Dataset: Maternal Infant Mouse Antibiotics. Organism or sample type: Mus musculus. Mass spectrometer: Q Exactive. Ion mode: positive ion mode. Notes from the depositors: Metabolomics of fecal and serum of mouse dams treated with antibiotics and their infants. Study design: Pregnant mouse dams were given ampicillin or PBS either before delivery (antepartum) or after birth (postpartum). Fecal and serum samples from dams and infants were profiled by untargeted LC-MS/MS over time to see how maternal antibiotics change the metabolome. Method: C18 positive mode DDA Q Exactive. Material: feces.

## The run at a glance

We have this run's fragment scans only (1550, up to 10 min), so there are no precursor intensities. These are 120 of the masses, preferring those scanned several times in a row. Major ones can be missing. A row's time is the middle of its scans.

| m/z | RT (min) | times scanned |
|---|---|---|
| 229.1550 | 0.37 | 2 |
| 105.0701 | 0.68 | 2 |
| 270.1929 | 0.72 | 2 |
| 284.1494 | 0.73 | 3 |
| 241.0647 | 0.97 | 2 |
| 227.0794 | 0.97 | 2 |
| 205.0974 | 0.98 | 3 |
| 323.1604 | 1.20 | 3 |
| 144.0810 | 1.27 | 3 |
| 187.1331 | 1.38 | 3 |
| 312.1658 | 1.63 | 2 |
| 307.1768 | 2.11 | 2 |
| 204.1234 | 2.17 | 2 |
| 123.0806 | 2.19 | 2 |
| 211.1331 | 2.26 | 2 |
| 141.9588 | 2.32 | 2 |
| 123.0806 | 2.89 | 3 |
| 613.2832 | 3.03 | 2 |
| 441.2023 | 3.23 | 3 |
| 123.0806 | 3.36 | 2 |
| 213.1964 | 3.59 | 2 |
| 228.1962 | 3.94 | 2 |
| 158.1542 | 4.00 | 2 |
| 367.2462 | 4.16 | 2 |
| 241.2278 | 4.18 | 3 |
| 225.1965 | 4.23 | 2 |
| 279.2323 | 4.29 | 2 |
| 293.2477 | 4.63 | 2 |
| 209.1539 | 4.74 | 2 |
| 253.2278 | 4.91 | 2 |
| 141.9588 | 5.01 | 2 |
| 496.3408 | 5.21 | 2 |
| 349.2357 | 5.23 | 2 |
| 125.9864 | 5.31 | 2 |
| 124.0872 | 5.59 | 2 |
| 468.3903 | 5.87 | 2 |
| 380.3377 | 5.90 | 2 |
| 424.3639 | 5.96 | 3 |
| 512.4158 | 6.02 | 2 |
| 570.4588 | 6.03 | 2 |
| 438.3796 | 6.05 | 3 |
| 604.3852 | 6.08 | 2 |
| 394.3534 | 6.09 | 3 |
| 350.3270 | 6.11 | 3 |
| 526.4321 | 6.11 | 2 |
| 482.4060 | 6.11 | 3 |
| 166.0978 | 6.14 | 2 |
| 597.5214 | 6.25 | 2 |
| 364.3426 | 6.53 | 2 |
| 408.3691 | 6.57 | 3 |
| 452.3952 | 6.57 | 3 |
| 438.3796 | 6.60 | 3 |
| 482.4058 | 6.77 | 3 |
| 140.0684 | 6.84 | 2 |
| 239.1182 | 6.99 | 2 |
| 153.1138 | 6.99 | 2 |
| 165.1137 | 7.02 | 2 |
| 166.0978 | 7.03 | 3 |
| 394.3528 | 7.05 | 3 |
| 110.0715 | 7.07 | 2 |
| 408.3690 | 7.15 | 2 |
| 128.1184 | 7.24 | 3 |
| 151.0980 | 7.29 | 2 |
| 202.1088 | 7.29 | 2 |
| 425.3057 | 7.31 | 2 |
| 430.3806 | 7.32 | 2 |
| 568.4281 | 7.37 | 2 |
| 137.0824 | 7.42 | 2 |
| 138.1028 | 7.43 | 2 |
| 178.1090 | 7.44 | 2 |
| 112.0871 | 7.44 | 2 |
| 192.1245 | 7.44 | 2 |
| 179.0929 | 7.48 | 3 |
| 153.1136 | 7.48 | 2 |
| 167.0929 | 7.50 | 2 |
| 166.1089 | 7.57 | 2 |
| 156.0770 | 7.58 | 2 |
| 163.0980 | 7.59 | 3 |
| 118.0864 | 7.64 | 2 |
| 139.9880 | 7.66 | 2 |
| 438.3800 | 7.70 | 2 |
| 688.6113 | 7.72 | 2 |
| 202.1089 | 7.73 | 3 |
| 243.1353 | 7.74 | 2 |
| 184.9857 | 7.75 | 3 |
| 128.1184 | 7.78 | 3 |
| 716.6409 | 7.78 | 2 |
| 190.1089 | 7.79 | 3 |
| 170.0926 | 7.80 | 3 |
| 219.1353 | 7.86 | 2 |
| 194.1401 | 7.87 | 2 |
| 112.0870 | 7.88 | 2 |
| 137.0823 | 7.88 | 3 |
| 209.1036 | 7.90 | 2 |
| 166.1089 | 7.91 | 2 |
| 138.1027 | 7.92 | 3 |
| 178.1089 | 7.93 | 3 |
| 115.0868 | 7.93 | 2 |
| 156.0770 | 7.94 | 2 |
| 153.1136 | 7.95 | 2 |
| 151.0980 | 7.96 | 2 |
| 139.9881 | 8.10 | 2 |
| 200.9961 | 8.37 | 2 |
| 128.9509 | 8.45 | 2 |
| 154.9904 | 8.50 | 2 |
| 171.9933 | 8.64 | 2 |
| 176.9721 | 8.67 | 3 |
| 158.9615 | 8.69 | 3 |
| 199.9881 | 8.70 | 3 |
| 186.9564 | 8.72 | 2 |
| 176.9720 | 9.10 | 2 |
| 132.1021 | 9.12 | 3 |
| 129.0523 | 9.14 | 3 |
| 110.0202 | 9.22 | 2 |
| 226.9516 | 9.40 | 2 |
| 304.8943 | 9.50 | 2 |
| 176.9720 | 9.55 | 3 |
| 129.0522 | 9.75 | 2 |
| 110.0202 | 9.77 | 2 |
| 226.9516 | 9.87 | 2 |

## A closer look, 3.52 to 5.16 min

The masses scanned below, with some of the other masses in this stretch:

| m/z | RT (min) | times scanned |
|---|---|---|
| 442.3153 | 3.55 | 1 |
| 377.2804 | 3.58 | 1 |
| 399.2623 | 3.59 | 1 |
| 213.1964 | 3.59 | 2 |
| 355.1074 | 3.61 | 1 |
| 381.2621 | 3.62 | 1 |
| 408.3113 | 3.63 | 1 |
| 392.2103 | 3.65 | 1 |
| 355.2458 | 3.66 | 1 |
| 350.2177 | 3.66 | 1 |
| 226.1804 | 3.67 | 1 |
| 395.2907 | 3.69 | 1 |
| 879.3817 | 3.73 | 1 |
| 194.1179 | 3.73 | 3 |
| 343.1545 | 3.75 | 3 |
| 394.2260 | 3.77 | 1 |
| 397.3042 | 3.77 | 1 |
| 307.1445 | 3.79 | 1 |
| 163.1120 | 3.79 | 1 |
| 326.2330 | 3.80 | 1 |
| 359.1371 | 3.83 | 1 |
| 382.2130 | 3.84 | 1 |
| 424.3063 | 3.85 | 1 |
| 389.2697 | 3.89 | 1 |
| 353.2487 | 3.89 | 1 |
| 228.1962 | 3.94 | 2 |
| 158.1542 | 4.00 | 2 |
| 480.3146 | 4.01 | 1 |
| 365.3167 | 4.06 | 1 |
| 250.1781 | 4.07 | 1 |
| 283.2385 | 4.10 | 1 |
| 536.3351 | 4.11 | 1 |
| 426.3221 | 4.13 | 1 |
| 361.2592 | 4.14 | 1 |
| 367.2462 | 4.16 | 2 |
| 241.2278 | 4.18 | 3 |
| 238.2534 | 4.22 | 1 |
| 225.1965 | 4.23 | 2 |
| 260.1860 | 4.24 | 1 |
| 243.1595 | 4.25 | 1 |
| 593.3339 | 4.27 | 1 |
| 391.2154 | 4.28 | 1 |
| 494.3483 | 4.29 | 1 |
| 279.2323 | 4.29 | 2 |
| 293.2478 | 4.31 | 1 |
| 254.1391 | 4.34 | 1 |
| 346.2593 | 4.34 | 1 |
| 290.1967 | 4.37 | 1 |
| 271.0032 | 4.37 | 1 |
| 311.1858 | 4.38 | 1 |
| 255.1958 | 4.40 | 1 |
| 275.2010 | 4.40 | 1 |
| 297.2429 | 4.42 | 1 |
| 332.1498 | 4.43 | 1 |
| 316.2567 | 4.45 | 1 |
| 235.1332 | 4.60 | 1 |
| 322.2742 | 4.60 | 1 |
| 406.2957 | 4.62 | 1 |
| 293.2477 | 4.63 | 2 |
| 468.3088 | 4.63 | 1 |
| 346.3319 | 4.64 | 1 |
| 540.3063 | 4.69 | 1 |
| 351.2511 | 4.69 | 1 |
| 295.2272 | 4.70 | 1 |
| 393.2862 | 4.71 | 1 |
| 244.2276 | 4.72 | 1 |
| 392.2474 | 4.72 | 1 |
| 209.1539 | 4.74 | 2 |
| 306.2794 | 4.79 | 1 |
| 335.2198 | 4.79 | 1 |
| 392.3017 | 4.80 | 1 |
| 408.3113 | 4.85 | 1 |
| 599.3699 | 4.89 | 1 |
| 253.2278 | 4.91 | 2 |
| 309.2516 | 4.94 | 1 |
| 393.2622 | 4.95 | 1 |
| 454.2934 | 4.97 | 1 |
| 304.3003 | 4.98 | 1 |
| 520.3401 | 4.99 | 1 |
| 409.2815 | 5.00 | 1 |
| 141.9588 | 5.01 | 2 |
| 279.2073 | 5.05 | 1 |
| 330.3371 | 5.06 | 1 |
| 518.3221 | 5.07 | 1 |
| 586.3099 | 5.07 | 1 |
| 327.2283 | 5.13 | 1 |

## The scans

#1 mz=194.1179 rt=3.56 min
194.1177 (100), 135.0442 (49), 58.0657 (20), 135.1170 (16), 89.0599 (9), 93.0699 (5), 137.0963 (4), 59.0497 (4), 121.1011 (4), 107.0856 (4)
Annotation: Ion formula probably C11H16NO2+.
Possible structures for C11H16NO2 [M]+ (probability): (3-carboxyphenyl)methyl-trimethylazanium, C[N+](C)(C)Cc1cccc(C(=O)O)c1 (35%); (4-carboxyphenyl)methyl-trimethylazanium, C[N+](C)(C)Cc1ccc(C(=O)O)cc1 (5%); something else (60%)
Annotated peaks: m/z 58.0657 C3H8N+; m/z 59.0497 C3H7O+; m/z 93.0699 C7H9+; m/z 107.0856 C8H11+; m/z 121.1011 C9H13+; m/z 135.0442 C8H7O2+; m/z 135.1170 C10H15+; m/z 137.0963 C9H13O+; m/z 194.1177 precursor

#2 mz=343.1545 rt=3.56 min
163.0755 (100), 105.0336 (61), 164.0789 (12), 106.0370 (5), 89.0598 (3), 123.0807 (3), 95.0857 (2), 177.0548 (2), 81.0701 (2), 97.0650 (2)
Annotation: Tentatively Di(propylene glycol) dibenzoate, CC(COCC(C)OC(=O)c1ccccc1)OC(=O)c1ccccc1 (C20H22O5, [M+H]+).
Possible structures for C20H22O5 [M+H]+ (probability): Di(propylene glycol) dibenzoate, CC(COCC(C)OC(=O)c1ccccc1)OC(=O)c1ccccc1 (60%); 2-(2-benzoyloxypropoxy)propyl benzoate, CC(COC(=O)c1ccccc1)OCC(C)OC(=O)c1ccccc1 (11%); 3-(3-benzoyloxypropoxy)propyl benzoate, O=C(OCCCOCCCOC(=O)c1ccccc1)c1ccccc1 (10%); 2-(1-benzoyloxypropan-2-yloxy)propyl benzoate, CC(COC(=O)c1ccccc1)OC(C)COC(=O)c1ccccc1 (9%); something else (10%)
Annotated peaks: m/z 105.0336 C7H5O+; m/z 163.0755 C10H11O2+

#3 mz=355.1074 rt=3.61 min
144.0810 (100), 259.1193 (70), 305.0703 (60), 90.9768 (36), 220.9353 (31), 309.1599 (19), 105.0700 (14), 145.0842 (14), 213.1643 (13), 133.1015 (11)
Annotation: Ion C14H19N4O5S+, likely [M+H]+ of C14H18N4O5S; structure open. This scan alone may not settle the call.
Annotated peaks: m/z 105.0700 C8H9+; m/z 133.1015 C10H13+; m/z 144.0810 C10H10N+; m/z 259.1193 C13H15N4O2+; m/z 305.0703 C13H13N4O3S+

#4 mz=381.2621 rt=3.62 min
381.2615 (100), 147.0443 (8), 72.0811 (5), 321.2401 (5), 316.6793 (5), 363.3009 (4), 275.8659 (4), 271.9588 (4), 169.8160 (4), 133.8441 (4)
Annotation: Ion formula probably C20H38NaO5+. Another ion of the same compound would help confirm this.

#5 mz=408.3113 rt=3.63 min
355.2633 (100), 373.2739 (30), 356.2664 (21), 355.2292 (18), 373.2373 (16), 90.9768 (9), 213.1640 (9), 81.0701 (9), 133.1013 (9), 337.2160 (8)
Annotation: [M+NH4]+ of C24H38O4; a weak lead is 7alpha-hydroxy-3-oxo-5beta-cholan-24-oate, CC(CCC(=O)O)C1CCC2C3C(O)CC4CC(=O)CCC4(C)C3CCC12C or something close to it.
Annotated peaks: m/z 81.0701 C6H9+; m/z 133.1013 C10H13+; m/z 213.1640 C16H21+; m/z 355.2633 C24H35O2+; m/z 373.2739 C24H37O3+

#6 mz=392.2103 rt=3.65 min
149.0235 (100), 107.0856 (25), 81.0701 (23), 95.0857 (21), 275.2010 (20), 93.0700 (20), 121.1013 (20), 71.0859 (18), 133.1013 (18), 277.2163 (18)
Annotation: Ion formula probably C18H34NO6S+. This scan alone may not settle the call.
Annotated peaks: m/z 71.0859 C5H11+; m/z 81.0701 C6H9+; m/z 93.0700 C7H9+; m/z 95.0857 C7H11+; m/z 107.0856 C8H11+; m/z 121.1013 C9H13+; m/z 133.1013 C10H13+; m/z 149.0235 C8H5O3+

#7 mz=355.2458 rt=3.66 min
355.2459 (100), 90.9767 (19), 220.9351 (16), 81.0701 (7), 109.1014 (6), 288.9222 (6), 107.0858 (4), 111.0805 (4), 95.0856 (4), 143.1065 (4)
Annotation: The ion is C18H36NaO5+. Another ion of the same compound would help confirm this.

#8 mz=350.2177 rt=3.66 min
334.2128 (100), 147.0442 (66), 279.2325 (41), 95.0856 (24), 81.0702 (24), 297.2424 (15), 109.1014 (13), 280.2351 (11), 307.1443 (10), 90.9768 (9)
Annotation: The ion is C16H32NO7+. This scan alone may not settle the call. Some main peaks are unassigned, so the spectrum may be mixed.

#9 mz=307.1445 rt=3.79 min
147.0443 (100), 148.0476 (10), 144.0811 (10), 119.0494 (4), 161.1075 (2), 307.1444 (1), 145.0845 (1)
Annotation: Tentatively O=C(C=Cc1ccc(O)cc1)NCCc1c[nH]c2ccccc12 (C19H18N2O2, [M+H]+). Likely class: Indoles and derivatives.
Possible structures for C19H18N2O2 [M+H]+ (probability): O=C(C=Cc1ccc(O)cc1)NCCc1c[nH]c2ccccc12 (57%); O=C(C=Cc1ccc(O)cc1)NCCc1cc2ccccc2[nH]1 (3%); something else (40%)
Annotated peaks: m/z 144.0811 C10H10N+; m/z 147.0443 C9H7O2+; m/z 307.1444 precursor

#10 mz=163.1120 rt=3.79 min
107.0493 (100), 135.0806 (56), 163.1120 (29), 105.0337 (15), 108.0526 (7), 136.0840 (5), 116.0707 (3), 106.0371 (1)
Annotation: The ion is C11H15O+.
Possible structures for C11H16O2 [M+H-H2O]+ (probability): 1-(4-ethoxyphenyl)propan-1-ol, CCOc1ccc(C(O)CC)cc1 (18%); something else (82%)
Annotated peaks: m/z 105.0337 C7H5O+; m/z 107.0493 C7H7O+; m/z 135.0806 C9H11O+; m/z 163.1120 precursor

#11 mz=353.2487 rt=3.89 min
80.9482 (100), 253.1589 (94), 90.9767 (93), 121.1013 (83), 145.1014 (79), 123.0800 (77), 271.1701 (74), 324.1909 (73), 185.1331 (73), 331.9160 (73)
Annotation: The ion is C24H33O2+. This scan alone may not settle the call.

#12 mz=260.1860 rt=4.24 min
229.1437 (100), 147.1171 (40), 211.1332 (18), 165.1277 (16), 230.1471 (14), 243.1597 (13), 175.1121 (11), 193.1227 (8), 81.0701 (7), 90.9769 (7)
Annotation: Ion C13H26NO4+, likely [M+NH4]+ of C13H22O4; structure open.
Annotated peaks: m/z 81.0701 C6H9+; m/z 147.1171 C11H15+; m/z 165.1277 C11H17O+; m/z 175.1121 C12H15O+; m/z 193.1227 C12H17O2+; m/z 211.1332 C12H19O3+; m/z 229.1437 C12H21O4+; m/z 243.1597 C13H23O4+

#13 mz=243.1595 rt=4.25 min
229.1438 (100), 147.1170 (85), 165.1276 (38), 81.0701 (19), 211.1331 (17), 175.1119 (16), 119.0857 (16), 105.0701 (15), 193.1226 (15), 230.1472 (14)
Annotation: Appears at about the same time as scan 12, and the two masses fit one molecule, C13H22O4, as [M+NH4]+ there and [M+H]+ here. Tentatively the lipid FA 12:2;O2 methyl ester (C13H22O4, [M+H]+).
Annotated peaks: m/z 81.0701 C6H9+; m/z 105.0701 C8H9+; m/z 119.0857 C9H11+; m/z 147.1170 C11H15+; m/z 165.1276 C11H17O+; m/z 175.1119 C12H15O+; m/z 193.1226 C12H17O2+; m/z 211.1331 C12H19O3+; m/z 229.1438 C12H21O4+

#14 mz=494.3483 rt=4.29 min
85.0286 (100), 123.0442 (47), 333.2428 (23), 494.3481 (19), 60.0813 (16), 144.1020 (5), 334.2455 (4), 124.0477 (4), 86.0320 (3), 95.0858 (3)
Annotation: Level 3: CAR 21:4;O2 | C28H47NO6 | [M+H]+.
Annotated peaks: m/z 60.0813 C3H10N+; m/z 85.0286 C4H5O2+; m/z 123.0442 C7H7O2+; m/z 144.1020 C7H14NO2+; m/z 333.2428 C21H33O3+; m/z 494.3481 precursor

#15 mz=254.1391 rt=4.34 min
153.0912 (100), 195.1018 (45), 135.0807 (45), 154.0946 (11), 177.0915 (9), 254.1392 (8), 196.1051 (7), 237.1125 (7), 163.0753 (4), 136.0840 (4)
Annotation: Ion C13H20NO4+, likely [M+NH4]+ of C13H16O4; structure open.
Annotated peaks: m/z 135.0807 C9H11O+; m/z 153.0912 C9H13O2+; m/z 177.0915 C11H13O2+; m/z 195.1018 C11H15O3+; m/z 237.1125 C13H17O4+; m/z 254.1392 precursor

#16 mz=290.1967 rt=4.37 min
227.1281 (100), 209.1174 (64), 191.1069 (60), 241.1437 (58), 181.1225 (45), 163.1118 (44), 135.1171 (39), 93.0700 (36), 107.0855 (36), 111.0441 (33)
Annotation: Ion C14H28NO5+, likely [M+NH4]+ of C14H24O5; structure open.
Possible structures for C14H24O5 [M+NH4]+ (probability): dimethyl 4-oxododecanedioate, COC(=O)CCCCCCCC(=O)CCC(=O)OC (34%); dimethyl 2-acetyldecanedioate, COC(=O)CCCCCCCC(C(C)=O)C(=O)OC (8%); dimethyl 6-oxododecanedioate, COC(=O)CCCCCC(=O)CCCCC(=O)OC (5%); dimethyl 2,2-dimethyl-3-oxodecanedioate, COC(=O)CCCCCCC(=O)C(C)(C)C(=O)OC (4%); something else (49%)
Annotated peaks: m/z 93.0700 C7H9+; m/z 107.0855 C8H11+; m/z 111.0441 C6H7O2+; m/z 135.1171 C10H15+; m/z 163.1118 C11H15O+; m/z 181.1225 C11H17O2+; m/z 191.1069 C12H15O2+; m/z 209.1174 C12H17O3+; m/z 227.1281 C12H19O4+; m/z 241.1437 C13H21O4+

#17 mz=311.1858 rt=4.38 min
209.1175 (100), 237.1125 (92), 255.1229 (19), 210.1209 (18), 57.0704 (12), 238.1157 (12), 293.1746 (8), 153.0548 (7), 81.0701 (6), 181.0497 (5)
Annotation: Ion formula probably C17H27O5+.
Annotated peaks: m/z 57.0704 C4H9+; m/z 81.0701 C6H9+; m/z 153.0548 C8H9O3+; m/z 181.0497 C9H9O4+; m/z 209.1175 C12H17O3+; m/z 237.1125 C13H17O4+; m/z 255.1229 C13H19O5+; m/z 293.1746 C17H25O4+

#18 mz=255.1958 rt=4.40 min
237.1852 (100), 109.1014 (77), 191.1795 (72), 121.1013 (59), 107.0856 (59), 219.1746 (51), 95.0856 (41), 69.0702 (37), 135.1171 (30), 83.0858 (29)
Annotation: The ion is C15H27O3+.
Annotated peaks: m/z 69.0702 C5H9+; m/z 83.0858 C6H11+; m/z 95.0856 C7H11+; m/z 107.0856 C8H11+; m/z 109.1014 C8H13+; m/z 121.1013 C9H13+; m/z 135.1171 C10H15+; m/z 191.1795 C14H23+; m/z 219.1746 C15H23O+; m/z 237.1852 C15H25O2+

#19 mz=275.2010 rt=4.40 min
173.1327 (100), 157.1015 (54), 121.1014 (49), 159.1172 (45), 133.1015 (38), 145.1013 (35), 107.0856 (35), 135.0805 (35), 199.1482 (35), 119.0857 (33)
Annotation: The ion is C18H27O2+. Likely class: Prenol lipids.
Annotated peaks: m/z 107.0856 C8H11+; m/z 119.0857 C9H11+; m/z 121.1014 C9H13+; m/z 133.1015 C10H13+; m/z 135.0805 C9H11O+; m/z 145.1013 C11H13+; m/z 157.1015 C12H13+; m/z 159.1172 C12H15+; m/z 173.1327 C13H17+; m/z 199.1482 C15H19+

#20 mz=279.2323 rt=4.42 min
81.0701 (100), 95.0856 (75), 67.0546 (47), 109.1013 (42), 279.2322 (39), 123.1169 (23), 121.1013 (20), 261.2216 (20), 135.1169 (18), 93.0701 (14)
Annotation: The ion is C18H31O2+.
Annotated peaks: m/z 67.0546 C5H7+; m/z 81.0701 C6H9+; m/z 93.0701 C7H9+; m/z 95.0856 C7H11+; m/z 109.1013 C8H13+; m/z 121.1013 C9H13+; m/z 123.1169 C9H15+; m/z 135.1169 C10H15+; m/z 261.2216 C18H29O+; m/z 279.2322 precursor

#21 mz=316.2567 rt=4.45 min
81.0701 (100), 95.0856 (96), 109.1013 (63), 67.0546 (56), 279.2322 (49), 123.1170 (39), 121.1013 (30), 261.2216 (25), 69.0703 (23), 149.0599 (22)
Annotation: Ion formula probably C18H35O4+. The selected precursor is its M+1 isotope peak.

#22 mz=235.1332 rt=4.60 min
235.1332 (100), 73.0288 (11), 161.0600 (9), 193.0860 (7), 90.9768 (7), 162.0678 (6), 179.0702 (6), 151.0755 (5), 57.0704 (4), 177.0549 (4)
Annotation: Precursor ion composition C14H19O3+; no structure assigned.
Annotated peaks: m/z 57.0704 C4H9+; m/z 73.0288 C3H5O2+; m/z 151.0755 C9H11O2+; m/z 161.0600 C10H9O2+; m/z 162.0678 C10H10O2+•; m/z 177.0549 C10H9O3+; m/z 179.0702 C10H11O3+; m/z 193.0860 C11H13O3+; m/z 235.1332 precursor

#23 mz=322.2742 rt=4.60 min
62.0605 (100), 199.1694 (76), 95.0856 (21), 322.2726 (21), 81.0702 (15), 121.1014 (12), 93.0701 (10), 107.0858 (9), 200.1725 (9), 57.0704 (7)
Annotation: Level 3: NAE 18:3 | C20H35NO2 | [M+H]+.
Annotated peaks: m/z 57.0704 C4H9+; m/z 62.0605 C2H8NO+; m/z 81.0702 C6H9+; m/z 93.0701 C7H9+; m/z 95.0856 C7H11+; m/z 107.0858 C8H11+; m/z 121.1014 C9H13+; m/z 199.1694 C12H23O2+; m/z 322.2726 precursor

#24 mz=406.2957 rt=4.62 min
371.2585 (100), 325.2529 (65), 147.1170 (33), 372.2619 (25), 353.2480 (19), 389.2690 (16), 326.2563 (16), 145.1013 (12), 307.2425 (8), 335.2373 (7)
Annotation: Ion C24H40NO4+, likely [M+NH4]+ of C24H36O4; structure open.
Possible structures for C24H36O4 [M+NH4]+ (probability): 3,12-Diketocholanic acid, CC(CCC(=O)O)C1CCC2C3CCC4CC(=O)CCC4(C)C3CC(=O)C12C (45%); 3,7-Diketocholanic acid, CC(CCC(=O)O)C1CCC2C3C(=O)CC4CC(=O)CCC4(C)C3CCC12C (7%); something else (48%)
Annotated peaks: m/z 145.1013 C11H13+; m/z 147.1170 C11H15+; m/z 307.2425 C23H31+; m/z 325.2529 C23H33O+; m/z 335.2373 C24H31O+; m/z 353.2480 C24H33O2+; m/z 371.2585 C24H35O3+; m/z 389.2690 C24H37O4+

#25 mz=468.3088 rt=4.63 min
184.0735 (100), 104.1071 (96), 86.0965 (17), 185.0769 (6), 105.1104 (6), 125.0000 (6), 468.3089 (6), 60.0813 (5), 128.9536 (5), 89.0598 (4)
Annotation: Lipid: LPC 14:0 (C22H46NO7P, [M+H]+).
Annotated peaks: m/z 60.0813 C3H10N+; m/z 86.0965 C5H12N+; m/z 104.1071 C5H14NO+; m/z 125.0000 C2H6O4P+; m/z 184.0735 C5H15NO4P+; m/z 468.3089 precursor

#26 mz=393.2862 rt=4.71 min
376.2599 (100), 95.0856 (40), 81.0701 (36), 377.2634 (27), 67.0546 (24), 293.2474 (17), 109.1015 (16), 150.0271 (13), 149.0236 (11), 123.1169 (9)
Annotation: Ion formula probably C21H37N4O3+.
Possible structures for C21H33N3O3 [M+NH4]+ (probability): CC(C)(C)C(=O)Nc1cc(NC(=O)C(C)(C)C)cc(NC(=O)C(C)(C)C)c1 (16%); something else (84%)
Annotated peaks: m/z 67.0546 C5H7+; m/z 81.0701 C6H9+; m/z 95.0856 C7H11+; m/z 109.1015 C8H13+; m/z 123.1169 C9H15+; m/z 149.0236 C8H5O3+; m/z 293.2474 C19H33O2+; m/z 376.2599 C21H34N3O3+

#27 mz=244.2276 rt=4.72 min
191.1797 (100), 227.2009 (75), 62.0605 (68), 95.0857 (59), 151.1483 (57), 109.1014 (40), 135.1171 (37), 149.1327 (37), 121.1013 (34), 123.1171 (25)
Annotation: Fragments are those of a N-acylethanolamine. Mass fits NAE 12:0, C14H29NO2, as [M+H]+.
Annotated peaks: m/z 62.0605 C2H8NO+; m/z 95.0857 C7H11+; m/z 109.1014 C8H13+; m/z 121.1013 C9H13+; m/z 123.1171 C9H15+; m/z 149.1327 C11H17+; m/z 151.1483 C11H19+; m/z 191.1797 C14H23+; m/z 227.2009 C14H27O2+

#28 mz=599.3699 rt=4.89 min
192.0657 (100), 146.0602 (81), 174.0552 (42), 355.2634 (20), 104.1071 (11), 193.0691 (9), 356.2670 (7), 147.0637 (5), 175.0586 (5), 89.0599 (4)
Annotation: Ion C34H51N2O7+, likely [M+NH4]+ of C34H47NO7; structure open. Likely class: Steroids and steroid derivatives.
Possible structures for C34H47NO7 [M+NH4]+ (probability): CC(CCC(=O)O)C1CCC2C3C(O)CC4CC(OC(=O)CC5C(=O)Nc6ccccc65)CCC4(C)C3CC(O)C12C (in silico) (15%); something else (85%)
Annotated peaks: m/z 104.1071 C5H14NO+; m/z 146.0602 C9H8NO+; m/z 174.0552 C10H8NO2+; m/z 192.0657 C10H10NO3+; m/z 355.2634 C24H35O2+

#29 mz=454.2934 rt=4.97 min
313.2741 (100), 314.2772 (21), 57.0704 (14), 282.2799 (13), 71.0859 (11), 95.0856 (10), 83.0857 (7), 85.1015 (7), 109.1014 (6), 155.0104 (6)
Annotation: LPE 16:0, C21H44NO7P, [M+H]+; lysophosphatidylethanolamine by its class-specific fragments.
Annotated peaks: m/z 57.0704 C4H9+; m/z 71.0859 C5H11+; m/z 83.0857 C6H11+; m/z 85.1015 C6H13+; m/z 95.0856 C7H11+; m/z 109.1014 C8H13+; m/z 155.0104 C3H8O5P+; m/z 282.2799 C18H36NO+; m/z 313.2741 C19H37O3+

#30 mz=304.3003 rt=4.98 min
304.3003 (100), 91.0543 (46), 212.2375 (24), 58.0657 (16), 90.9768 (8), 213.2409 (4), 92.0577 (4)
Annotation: [M]+ of C21H38N: Benzododecinium, CCCCCCCCCCCC[N+](C)(C)Cc1ccccc1, or an isomer much like it.
Annotated peaks: m/z 58.0657 C3H8N+; m/z 91.0543 C7H7+; m/z 212.2375 C14H30N+; m/z 304.3003 precursor

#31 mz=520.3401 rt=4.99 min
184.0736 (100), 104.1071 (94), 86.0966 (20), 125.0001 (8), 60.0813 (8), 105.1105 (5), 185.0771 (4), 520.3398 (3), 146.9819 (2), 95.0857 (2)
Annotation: Lipid: LPC 18:2 (C26H50NO7P, [M+H]+).
Annotated peaks: m/z 60.0813 C3H10N+; m/z 86.0966 C5H12N+; m/z 104.1071 C5H14NO+; m/z 125.0001 C2H6O4P+; m/z 184.0736 C5H15NO4P+; m/z 520.3398 precursor

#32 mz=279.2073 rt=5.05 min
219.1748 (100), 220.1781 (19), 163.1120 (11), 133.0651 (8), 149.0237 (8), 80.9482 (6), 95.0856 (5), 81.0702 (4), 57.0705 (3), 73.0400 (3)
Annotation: Ion C16H27N2O2+, likely [M+H]+ of C16H26N2O2; structure open.
Annotated peaks: m/z 95.0856 C7H11+; m/z 133.0651 C9H9O+; m/z 163.1120 C11H15O+; m/z 219.1748 C15H23O+

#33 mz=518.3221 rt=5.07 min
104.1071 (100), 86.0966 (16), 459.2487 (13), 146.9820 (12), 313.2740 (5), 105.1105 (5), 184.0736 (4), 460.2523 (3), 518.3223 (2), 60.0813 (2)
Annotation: [M+Na]+ of LPC 16:0, C24H50NO7P; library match, given at the level the spectrum supports.
Annotated peaks: m/z 60.0813 C3H10N+; m/z 86.0966 C5H12N+; m/z 104.1071 C5H14NO+; m/z 146.9820 C2H5NaO4P+; m/z 313.2740 C19H37O3+; m/z 459.2487 C21H41NaO7P+; m/z 518.3223 precursor

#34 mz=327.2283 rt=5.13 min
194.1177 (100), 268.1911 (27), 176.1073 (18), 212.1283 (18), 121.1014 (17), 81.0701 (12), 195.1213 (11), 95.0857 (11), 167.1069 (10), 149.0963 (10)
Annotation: Ion C17H31N2O4+, likely [M+NH4]+ of C17H27NO4; structure open.
Annotated peaks: m/z 81.0701 C6H9+; m/z 95.0857 C7H11+; m/z 121.1014 C9H13+; m/z 149.0963 C10H13O+; m/z 167.1069 C10H15O2+; m/z 176.1073 C11H14NO+; m/z 194.1177 C11H16NO2+; m/z 212.1283 C11H18NO3+; m/z 268.1911 C15H26NO3+

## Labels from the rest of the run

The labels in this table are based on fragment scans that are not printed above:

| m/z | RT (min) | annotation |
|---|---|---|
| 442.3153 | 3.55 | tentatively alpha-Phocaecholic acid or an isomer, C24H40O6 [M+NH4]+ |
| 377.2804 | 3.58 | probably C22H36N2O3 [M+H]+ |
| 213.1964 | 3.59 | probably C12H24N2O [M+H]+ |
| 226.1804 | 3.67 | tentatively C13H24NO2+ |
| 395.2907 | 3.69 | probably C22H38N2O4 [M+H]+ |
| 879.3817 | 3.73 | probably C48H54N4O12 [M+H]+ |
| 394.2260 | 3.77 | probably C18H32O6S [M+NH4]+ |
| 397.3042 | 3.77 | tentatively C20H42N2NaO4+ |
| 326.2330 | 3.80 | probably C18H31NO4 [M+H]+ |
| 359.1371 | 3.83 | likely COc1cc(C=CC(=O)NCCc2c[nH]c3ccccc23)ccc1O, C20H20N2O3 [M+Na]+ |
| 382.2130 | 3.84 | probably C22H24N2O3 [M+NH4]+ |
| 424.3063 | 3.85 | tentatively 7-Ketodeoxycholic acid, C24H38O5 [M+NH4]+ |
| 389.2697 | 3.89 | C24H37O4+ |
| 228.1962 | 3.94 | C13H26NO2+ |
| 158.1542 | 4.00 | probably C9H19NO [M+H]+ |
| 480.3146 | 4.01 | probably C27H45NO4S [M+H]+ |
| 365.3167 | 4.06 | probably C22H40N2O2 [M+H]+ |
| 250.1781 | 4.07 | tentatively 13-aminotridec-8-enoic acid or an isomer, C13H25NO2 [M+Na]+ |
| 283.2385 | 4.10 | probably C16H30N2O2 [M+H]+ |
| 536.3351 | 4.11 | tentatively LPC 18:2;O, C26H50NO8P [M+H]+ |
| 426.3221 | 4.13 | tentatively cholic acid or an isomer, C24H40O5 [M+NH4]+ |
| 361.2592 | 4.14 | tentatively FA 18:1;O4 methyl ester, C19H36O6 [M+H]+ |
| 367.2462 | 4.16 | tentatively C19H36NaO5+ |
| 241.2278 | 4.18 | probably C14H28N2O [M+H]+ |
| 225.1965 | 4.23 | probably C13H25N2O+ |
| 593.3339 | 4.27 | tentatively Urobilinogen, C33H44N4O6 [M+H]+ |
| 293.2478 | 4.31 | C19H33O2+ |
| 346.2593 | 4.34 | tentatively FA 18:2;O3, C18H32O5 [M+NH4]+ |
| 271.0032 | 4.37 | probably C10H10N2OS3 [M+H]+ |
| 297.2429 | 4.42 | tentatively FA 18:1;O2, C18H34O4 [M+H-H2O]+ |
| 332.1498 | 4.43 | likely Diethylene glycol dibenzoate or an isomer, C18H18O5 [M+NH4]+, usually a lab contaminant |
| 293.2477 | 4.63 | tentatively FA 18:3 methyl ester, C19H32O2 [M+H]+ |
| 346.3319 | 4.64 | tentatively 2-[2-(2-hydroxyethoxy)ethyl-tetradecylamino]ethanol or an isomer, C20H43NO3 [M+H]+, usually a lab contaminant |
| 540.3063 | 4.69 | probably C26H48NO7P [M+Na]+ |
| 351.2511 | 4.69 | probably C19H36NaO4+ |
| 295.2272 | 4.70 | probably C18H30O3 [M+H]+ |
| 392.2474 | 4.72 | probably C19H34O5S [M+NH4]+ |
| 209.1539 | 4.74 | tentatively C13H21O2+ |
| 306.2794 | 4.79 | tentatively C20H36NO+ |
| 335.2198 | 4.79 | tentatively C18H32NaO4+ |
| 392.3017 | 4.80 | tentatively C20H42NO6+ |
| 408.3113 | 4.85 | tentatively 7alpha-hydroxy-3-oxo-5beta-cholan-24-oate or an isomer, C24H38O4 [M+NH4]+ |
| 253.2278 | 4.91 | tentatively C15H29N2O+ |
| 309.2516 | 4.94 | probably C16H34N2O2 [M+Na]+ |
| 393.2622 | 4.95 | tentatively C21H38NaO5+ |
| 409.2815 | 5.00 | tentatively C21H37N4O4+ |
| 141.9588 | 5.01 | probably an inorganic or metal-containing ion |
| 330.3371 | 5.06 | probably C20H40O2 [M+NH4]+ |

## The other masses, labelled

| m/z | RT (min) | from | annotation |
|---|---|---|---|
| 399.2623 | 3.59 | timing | probably [M+Na]+ of the molecule that gives 377.2804 (C22H36N2O3) |
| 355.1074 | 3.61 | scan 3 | probably C14H18N4O5S [M+H]+ |
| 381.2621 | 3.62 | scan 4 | tentatively C20H38NaO5+ |
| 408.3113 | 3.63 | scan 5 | tentatively 7alpha-hydroxy-3-oxo-5beta-cholan-24-oate or an isomer, C24H38O4 [M+NH4]+ |
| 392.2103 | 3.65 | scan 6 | tentatively C18H34NO6S+ |
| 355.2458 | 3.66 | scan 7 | probably C18H36NaO5+ |
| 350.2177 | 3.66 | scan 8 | probably C16H32NO7+ (the spectrum may be mixed) |
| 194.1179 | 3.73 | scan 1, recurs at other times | tentatively C11H16NO2+ (perhaps background, or a peak's tail) |
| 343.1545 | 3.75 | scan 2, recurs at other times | tentatively Di(propylene glycol) dibenzoate, C20H22O5 [M+H]+, usually a lab contaminant (perhaps background, or a peak's tail) |
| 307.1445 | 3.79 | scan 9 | tentatively O=C(C=Cc1ccc(O)cc1)NCCc1c[nH]c2ccccc12, C19H18N2O2 [M+H]+ |
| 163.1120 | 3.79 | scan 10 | C11H15O+ |
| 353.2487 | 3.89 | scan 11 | probably C24H33O2+ |
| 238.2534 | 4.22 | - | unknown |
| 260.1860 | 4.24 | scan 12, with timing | probably [M+NH4]+ of the molecule that gives 243.1595 (tentatively FA 12:2;O2 methyl ester) |
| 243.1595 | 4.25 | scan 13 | tentatively FA 12:2;O2 methyl ester, C13H22O4 [M+H]+ |
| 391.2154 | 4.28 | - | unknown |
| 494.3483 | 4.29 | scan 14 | CAR 21:4;O2, C28H47NO6 [M+H]+ |
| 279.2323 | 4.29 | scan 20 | C18H31O2+ |
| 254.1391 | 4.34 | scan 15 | probably C13H16O4 [M+NH4]+ |
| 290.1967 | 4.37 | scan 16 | probably C14H24O5 [M+NH4]+ |
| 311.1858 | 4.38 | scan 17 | tentatively C17H27O5+ |
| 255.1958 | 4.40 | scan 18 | C15H27O3+ |
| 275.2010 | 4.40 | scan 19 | C18H27O2+ |
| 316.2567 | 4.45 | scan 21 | perhaps an isotope peak of C18H35O4+ |
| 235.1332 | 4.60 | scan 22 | C14H19O3+ |
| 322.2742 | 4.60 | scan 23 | NAE 18:3, C20H35NO2 [M+H]+ |
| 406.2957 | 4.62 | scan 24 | probably C24H36O4 [M+NH4]+ |
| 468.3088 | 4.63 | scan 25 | LPC 14:0, C22H46NO7P [M+H]+ |
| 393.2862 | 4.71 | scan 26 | tentatively C21H37N4O3+ |
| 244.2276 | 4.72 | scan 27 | NAE 12:0, C14H29NO2 [M+H]+ |
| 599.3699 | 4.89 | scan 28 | probably C34H47NO7 [M+NH4]+ |
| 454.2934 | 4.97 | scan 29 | LPE 16:0, C21H44NO7P [M+H]+ |
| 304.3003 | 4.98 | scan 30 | Benzododecinium or an isomer, C21H38N [M]+, usually a lab contaminant |
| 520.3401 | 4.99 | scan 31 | LPC 18:2, C26H50NO7P [M+H]+ |
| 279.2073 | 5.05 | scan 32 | probably C16H26N2O2 [M+H]+ |
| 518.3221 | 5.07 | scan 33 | putatively LPC 16:0, C24H50NO7P [M+Na]+ |
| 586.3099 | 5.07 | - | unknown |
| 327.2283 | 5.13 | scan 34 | probably C17H27NO4 [M+NH4]+ |

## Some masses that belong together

- At 3.58 min, 2 masses probably come from one molecule, C22H36N2O3: 377.2804 [M+H]+ and 399.2623 [M+Na]+.
- At 4.25 min, 2 masses probably come from one molecule, tentatively FA 12:2;O2 methyl ester (C13H22O4): 243.1595 [M+H]+ and 260.1860 [M+NH4]+.